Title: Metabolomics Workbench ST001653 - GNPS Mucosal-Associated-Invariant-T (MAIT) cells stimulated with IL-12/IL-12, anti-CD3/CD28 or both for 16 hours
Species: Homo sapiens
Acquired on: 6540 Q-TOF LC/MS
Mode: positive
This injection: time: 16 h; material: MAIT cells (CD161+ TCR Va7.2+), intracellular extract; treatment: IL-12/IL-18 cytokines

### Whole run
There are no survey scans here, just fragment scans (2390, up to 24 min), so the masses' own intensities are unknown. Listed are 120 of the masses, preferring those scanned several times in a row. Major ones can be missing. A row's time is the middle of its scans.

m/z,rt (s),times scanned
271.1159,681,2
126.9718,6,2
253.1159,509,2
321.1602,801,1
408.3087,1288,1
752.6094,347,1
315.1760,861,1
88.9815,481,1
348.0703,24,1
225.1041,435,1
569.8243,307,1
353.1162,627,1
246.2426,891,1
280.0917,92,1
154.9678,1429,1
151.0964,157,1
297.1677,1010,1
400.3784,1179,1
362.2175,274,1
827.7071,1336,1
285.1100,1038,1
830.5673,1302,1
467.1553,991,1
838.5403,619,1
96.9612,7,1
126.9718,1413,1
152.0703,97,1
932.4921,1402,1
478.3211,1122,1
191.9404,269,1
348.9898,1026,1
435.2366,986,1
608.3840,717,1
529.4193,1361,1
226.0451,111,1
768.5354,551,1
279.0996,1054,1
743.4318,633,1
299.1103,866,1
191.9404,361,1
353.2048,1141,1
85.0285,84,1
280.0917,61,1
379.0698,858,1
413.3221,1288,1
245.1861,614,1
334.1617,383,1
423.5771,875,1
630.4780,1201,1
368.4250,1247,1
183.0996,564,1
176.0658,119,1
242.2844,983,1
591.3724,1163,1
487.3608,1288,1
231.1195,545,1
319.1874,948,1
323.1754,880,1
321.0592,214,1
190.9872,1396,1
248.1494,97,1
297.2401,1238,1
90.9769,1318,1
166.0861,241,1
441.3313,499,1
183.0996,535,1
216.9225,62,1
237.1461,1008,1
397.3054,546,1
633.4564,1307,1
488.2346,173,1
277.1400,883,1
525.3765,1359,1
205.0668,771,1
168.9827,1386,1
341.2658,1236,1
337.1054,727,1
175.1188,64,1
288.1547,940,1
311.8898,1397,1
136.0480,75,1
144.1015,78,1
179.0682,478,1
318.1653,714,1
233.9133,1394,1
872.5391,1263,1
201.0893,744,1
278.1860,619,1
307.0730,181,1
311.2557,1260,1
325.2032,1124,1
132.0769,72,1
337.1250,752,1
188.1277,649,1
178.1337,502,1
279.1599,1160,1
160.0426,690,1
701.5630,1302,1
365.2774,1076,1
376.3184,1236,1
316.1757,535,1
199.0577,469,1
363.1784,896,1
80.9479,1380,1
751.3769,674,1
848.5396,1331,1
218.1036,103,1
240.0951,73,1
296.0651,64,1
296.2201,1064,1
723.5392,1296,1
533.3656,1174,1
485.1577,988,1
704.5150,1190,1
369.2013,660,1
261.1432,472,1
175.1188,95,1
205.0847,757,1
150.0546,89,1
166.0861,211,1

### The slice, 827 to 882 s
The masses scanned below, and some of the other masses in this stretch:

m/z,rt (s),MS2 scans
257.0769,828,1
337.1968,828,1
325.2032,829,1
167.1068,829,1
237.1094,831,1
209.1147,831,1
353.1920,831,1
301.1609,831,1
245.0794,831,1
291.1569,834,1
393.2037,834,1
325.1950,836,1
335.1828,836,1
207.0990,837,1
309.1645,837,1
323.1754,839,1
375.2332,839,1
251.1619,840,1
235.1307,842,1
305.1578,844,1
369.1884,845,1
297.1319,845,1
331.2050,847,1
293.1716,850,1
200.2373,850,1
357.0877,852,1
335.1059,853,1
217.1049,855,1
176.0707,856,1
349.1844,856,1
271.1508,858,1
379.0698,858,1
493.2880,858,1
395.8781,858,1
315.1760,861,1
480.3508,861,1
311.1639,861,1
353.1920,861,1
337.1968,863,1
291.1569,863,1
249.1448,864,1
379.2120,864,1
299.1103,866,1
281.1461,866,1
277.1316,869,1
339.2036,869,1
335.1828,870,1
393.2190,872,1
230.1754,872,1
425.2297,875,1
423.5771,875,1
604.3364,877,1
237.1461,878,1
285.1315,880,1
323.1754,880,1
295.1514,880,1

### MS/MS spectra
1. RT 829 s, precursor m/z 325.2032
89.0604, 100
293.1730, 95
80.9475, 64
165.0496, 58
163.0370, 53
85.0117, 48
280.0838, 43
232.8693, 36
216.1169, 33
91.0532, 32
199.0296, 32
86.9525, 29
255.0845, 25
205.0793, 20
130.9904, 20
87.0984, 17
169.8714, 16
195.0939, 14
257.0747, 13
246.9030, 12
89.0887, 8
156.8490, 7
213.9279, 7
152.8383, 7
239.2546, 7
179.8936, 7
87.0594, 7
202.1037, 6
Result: Low-mass fragments fit 91.0532 C7H7+, 89.0604 C4H9O2+.

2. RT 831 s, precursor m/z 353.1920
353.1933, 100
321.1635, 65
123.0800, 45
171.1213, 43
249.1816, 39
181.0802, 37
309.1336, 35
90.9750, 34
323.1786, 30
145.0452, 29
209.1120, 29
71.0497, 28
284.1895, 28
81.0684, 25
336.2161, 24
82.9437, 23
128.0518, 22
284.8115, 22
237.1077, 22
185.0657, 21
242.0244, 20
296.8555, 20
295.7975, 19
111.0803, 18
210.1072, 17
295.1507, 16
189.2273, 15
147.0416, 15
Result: Low-mass fragments fit 71.0497 C4H7O+.

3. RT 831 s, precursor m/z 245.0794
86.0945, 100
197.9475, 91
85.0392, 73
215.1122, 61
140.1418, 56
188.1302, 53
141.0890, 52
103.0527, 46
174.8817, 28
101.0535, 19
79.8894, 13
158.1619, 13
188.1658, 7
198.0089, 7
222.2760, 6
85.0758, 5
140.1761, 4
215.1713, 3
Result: Low-mass fragments fit 85.0758 C4H9N2+, 85.0392 C3H5N2O+.

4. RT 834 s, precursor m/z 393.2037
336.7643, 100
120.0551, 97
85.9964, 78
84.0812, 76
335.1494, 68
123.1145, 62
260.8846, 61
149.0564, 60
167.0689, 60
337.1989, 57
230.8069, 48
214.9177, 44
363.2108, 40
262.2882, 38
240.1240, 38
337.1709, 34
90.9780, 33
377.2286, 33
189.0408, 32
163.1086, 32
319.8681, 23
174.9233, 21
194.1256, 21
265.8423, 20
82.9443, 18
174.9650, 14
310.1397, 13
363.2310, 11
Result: Low-mass fragments fit 120.0551 C6H6N3+, 84.0812 C5H10N+.

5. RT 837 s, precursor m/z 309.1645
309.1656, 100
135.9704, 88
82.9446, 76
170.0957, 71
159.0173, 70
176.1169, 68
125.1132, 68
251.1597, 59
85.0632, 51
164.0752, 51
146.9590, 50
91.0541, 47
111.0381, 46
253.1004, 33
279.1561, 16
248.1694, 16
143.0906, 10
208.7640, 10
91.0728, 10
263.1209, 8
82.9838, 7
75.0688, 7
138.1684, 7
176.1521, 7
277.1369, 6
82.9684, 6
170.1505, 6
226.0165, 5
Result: Low-mass fragments fit 91.0541 C7H7+.

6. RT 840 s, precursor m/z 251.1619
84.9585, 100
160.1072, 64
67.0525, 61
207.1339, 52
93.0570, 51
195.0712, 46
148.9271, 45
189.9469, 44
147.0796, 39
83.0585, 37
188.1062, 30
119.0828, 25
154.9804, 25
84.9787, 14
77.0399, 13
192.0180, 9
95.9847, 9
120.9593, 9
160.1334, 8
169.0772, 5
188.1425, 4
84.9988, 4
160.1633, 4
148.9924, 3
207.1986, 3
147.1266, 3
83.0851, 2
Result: Low-mass fragments fit 160.1334 C8H18NO2+.

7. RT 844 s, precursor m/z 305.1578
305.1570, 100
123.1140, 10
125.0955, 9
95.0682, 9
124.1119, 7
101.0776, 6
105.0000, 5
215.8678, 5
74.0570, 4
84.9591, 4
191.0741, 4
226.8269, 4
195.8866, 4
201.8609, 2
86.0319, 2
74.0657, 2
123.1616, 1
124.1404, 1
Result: Neutral losses: C6H12O6 to 125.0955. Low-mass fragments fit 124.1119 C8H14N+.

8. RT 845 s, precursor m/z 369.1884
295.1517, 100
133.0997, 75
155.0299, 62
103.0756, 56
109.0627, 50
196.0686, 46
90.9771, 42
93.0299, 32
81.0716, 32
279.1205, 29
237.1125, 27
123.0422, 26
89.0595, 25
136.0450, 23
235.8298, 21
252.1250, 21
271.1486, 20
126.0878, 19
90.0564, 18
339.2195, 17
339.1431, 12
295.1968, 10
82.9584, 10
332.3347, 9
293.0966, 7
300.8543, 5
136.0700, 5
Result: Low-mass fragments fit 103.0756 C5H11O2+, 89.0595 C4H9O2+.

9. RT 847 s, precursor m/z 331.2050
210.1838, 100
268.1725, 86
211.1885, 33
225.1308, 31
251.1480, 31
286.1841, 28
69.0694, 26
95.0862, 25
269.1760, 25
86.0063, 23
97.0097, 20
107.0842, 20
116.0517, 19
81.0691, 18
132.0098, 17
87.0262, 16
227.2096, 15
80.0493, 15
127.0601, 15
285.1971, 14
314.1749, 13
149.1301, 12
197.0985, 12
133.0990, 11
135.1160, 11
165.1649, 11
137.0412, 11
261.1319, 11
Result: Neutral losses: CH3NO to 286.1841. Low-mass fragments fit 135.1160 C10H15+, 95.0862 C7H11+, 81.0691 C6H9+, 80.0493 C5H6N+, 69.0694 C5H9+.

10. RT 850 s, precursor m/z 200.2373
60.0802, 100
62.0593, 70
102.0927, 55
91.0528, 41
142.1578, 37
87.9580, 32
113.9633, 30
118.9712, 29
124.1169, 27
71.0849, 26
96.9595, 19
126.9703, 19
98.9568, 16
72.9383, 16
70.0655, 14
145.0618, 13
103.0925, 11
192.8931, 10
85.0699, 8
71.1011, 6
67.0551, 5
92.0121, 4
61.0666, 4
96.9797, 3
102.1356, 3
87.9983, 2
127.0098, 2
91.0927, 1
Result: The ion is C13H30N+. Some main peaks are unassigned, so the spectrum may be mixed.

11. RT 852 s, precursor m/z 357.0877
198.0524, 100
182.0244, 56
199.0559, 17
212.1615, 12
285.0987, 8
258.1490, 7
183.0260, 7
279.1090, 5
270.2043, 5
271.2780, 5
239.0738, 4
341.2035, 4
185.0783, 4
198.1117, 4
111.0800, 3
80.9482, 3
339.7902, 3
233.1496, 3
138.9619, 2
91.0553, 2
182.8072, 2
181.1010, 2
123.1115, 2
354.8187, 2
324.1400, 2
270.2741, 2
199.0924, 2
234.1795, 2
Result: Tentatively Penicillin G, CC1(C)SC2C(NC(=O)Cc3ccccc3)C(=O)N2C1C(=O)O or a related isomer (C16H18N2O4S, [M+Na]+). (p = 0.61). Likely class: Peptidomimetics.
Assigned peaks: m/z 198.0524 C10H9NNaO2+ | m/z 239.0738 C12H15O3S+ | m/z 279.1090 C15H16N2NaO2+ (CH2O2S lost)

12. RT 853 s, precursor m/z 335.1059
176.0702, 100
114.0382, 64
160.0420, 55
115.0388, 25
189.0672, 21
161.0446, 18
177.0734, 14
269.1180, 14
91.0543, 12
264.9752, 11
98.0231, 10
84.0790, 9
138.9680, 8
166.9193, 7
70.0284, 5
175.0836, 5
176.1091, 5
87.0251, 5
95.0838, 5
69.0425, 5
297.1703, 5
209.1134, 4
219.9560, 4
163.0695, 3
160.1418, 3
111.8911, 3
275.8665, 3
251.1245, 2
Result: Comes out with scan 11, and together they fit one molecule, C16H18N2O4S, as [M+Na]+ there and [M+H]+ here. Tentatively Penicillin G, CC1(C)SC2C(NC(=O)Cc3ccccc3)C(=O)N2C1C(=O)O or a related isomer (C16H18N2O4S, [M+H]+). A better scan would help confirm this. (p = 0.54).
Assigned peaks: m/z 70.0284 C3H4NO+ | m/z 91.0543 C7H7+ | m/z 98.0231 C4H4NO2+ | m/z 160.0420 C6H10NO2S+ | m/z 176.0702 C10H10NO2+

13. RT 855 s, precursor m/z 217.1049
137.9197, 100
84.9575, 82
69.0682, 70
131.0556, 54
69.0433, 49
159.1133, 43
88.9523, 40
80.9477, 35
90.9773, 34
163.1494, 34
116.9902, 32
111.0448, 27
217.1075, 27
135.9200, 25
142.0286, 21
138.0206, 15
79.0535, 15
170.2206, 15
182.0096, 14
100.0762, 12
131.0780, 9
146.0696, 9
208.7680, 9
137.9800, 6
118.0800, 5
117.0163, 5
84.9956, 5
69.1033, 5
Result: Low-mass fragments fit 100.0762 C5H10NO+, 79.0535 C6H7+.

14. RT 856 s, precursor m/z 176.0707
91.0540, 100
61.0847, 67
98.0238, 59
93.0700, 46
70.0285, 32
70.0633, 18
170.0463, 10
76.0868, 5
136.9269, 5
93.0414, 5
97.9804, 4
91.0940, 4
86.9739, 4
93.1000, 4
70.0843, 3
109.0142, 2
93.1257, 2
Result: C10H10NO2+; most likely C10H9NO2 as [M+H]+. No structure assigned. (p = 0.93).
Candidates for C10H9NO2 [M+H]+, with the chance of each: 0.06 2-benzyl-1,3-oxazol-4-ol, Oc1coc(Cc2ccccc2)n1 | 0.05 2-benzyl-1,2-oxazol-5-one, O=c1ccn(Cc2ccccc2)o1 | 0.89 none of these
Assigned peaks: m/z 70.0285 C3H4NO+ | m/z 91.0540 C7H7+ (C3H3NO2 lost) | m/z 93.0700 C7H9+ (C3HNO2 lost) | m/z 98.0238 C4H4NO2+ (C6H6 lost)

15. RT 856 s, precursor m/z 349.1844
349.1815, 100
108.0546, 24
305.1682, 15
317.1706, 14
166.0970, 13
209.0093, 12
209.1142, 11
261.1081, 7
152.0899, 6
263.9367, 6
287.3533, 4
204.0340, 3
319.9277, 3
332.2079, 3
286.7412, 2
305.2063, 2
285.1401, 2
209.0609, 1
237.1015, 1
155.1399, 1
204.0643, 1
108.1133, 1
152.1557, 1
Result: Low-mass fragments fit 166.0970 C8H12N3O+, 108.0546 C5H6N3+.

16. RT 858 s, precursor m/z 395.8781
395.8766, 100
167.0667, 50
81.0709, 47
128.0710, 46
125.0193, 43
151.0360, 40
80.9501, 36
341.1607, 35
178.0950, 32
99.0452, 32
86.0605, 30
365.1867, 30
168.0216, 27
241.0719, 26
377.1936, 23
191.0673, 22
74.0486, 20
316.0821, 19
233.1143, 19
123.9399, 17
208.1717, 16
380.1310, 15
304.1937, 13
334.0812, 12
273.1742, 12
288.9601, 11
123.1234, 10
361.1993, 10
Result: Low-mass fragments fit 128.0710 C6H10NO2+, 86.0605 C4H8NO+.

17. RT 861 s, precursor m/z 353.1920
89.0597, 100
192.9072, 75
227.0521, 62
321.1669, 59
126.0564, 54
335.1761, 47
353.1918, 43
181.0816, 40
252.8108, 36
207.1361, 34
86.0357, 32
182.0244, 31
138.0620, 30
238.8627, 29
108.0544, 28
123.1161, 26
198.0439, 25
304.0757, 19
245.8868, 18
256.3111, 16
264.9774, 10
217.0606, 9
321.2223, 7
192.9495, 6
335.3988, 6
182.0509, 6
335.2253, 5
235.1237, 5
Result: Neutral losses: CH4O to 321.1669. Low-mass fragments fit 123.1161 C9H15+, 89.0597 C4H9O2+.

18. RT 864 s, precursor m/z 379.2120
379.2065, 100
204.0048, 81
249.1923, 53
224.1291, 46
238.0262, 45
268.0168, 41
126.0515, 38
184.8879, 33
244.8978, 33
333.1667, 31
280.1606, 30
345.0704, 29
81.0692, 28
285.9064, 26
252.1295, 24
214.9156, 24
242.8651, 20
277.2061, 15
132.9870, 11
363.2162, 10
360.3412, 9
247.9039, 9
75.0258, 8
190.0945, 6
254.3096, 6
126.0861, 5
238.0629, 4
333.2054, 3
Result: Low-mass fragments fit 81.0692 C6H9+.

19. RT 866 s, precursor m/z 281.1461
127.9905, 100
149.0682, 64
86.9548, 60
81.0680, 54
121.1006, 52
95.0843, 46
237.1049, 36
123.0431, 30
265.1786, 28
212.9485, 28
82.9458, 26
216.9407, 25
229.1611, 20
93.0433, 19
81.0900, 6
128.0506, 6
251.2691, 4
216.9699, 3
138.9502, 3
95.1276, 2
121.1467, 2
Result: Tentative composition C12H22N2NaO4+.

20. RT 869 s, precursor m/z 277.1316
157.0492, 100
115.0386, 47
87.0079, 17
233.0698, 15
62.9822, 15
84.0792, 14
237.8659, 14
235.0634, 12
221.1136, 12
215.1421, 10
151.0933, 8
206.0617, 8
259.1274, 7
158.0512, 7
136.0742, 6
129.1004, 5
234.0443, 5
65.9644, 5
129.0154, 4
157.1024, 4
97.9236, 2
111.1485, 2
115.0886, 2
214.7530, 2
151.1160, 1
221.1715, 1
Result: Low-mass fragments fit 115.0386 C5H7O3+, 87.0079 C3H3O3+.

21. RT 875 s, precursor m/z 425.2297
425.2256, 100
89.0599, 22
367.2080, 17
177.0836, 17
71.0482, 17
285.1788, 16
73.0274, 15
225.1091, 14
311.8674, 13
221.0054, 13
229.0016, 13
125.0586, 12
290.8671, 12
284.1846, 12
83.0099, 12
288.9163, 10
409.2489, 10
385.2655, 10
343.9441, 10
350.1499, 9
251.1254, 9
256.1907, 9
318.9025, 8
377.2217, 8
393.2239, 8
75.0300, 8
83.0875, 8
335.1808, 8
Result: Low-mass fragments fit 89.0599 C4H9O2+, 73.0274 C3H5O2+.

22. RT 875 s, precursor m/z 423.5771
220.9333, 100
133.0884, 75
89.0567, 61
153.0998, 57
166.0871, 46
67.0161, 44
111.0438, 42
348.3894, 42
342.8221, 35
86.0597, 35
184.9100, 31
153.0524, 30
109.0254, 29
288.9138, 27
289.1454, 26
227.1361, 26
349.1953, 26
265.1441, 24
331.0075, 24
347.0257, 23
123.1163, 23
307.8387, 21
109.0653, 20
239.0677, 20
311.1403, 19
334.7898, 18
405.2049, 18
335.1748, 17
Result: Low-mass fragments fit 166.0871 C9H12NO2+, 123.1163 C9H15+, 109.0653 C7H9O+, 86.0597 C4H8NO+.

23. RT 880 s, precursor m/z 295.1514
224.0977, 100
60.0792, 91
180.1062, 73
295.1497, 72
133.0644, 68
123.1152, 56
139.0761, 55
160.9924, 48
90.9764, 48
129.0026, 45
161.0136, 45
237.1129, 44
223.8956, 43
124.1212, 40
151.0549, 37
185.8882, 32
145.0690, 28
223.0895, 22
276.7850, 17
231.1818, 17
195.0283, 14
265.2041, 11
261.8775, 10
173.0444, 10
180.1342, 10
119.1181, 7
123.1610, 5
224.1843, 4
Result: Low-mass fragments fit 151.0549 C12H7+, 139.0761 C8H11O2+, 119.1181 C5H15N2O+.

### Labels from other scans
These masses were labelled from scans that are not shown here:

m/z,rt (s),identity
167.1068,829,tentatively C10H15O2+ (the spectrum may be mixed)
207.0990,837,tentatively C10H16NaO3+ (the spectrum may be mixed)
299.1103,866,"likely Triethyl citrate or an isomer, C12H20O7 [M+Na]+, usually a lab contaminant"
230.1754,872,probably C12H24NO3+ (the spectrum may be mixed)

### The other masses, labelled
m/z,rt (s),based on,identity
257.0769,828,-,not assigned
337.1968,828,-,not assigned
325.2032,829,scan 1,not assigned
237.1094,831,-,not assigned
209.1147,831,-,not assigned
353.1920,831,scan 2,not assigned
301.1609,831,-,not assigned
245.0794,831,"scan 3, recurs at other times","not assigned (perhaps background, or a peak's tail)"
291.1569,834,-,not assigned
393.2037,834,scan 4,not assigned
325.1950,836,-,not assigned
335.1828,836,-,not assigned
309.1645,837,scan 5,not assigned
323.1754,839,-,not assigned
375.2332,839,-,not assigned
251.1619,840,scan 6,not assigned
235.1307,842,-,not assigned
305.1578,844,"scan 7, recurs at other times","not assigned (perhaps background, or a peak's tail)"
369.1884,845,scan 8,not assigned
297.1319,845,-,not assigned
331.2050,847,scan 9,not assigned
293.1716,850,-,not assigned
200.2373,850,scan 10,probably C13H30N+ (the spectrum may be mixed)
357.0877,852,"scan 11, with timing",probably [M+Na]+ of the molecule that gives 335.1059 (tentatively Penicillin G or an isomer)
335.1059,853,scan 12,"tentatively Penicillin G or an isomer, C16H18N2O4S [M+H]+"
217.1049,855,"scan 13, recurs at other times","not assigned (perhaps background, or a peak's tail)"
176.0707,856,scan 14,probably C10H9NO2 [M+H]+
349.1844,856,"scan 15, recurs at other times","not assigned (perhaps background, or a peak's tail)"
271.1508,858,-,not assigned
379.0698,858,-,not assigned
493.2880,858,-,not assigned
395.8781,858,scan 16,not assigned
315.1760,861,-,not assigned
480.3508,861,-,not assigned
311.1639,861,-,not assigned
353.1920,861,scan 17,not assigned
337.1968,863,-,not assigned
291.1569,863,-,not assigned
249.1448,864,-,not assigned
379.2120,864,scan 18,not assigned
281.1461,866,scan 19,tentatively C12H22N2NaO4+
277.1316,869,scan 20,not assigned
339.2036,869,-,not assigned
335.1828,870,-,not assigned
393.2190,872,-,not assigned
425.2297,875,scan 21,not assigned
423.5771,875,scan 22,not assigned
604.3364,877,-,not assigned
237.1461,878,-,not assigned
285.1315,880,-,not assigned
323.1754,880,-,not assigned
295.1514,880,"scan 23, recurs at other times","not assigned (perhaps background, or a peak's tail)"

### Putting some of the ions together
- At 853 s, 2 masses probably come from one molecule, tentatively Penicillin G or an isomer (C16H18N2O4S): 335.1059 [M+H]+ and 357.0877 [M+Na]+.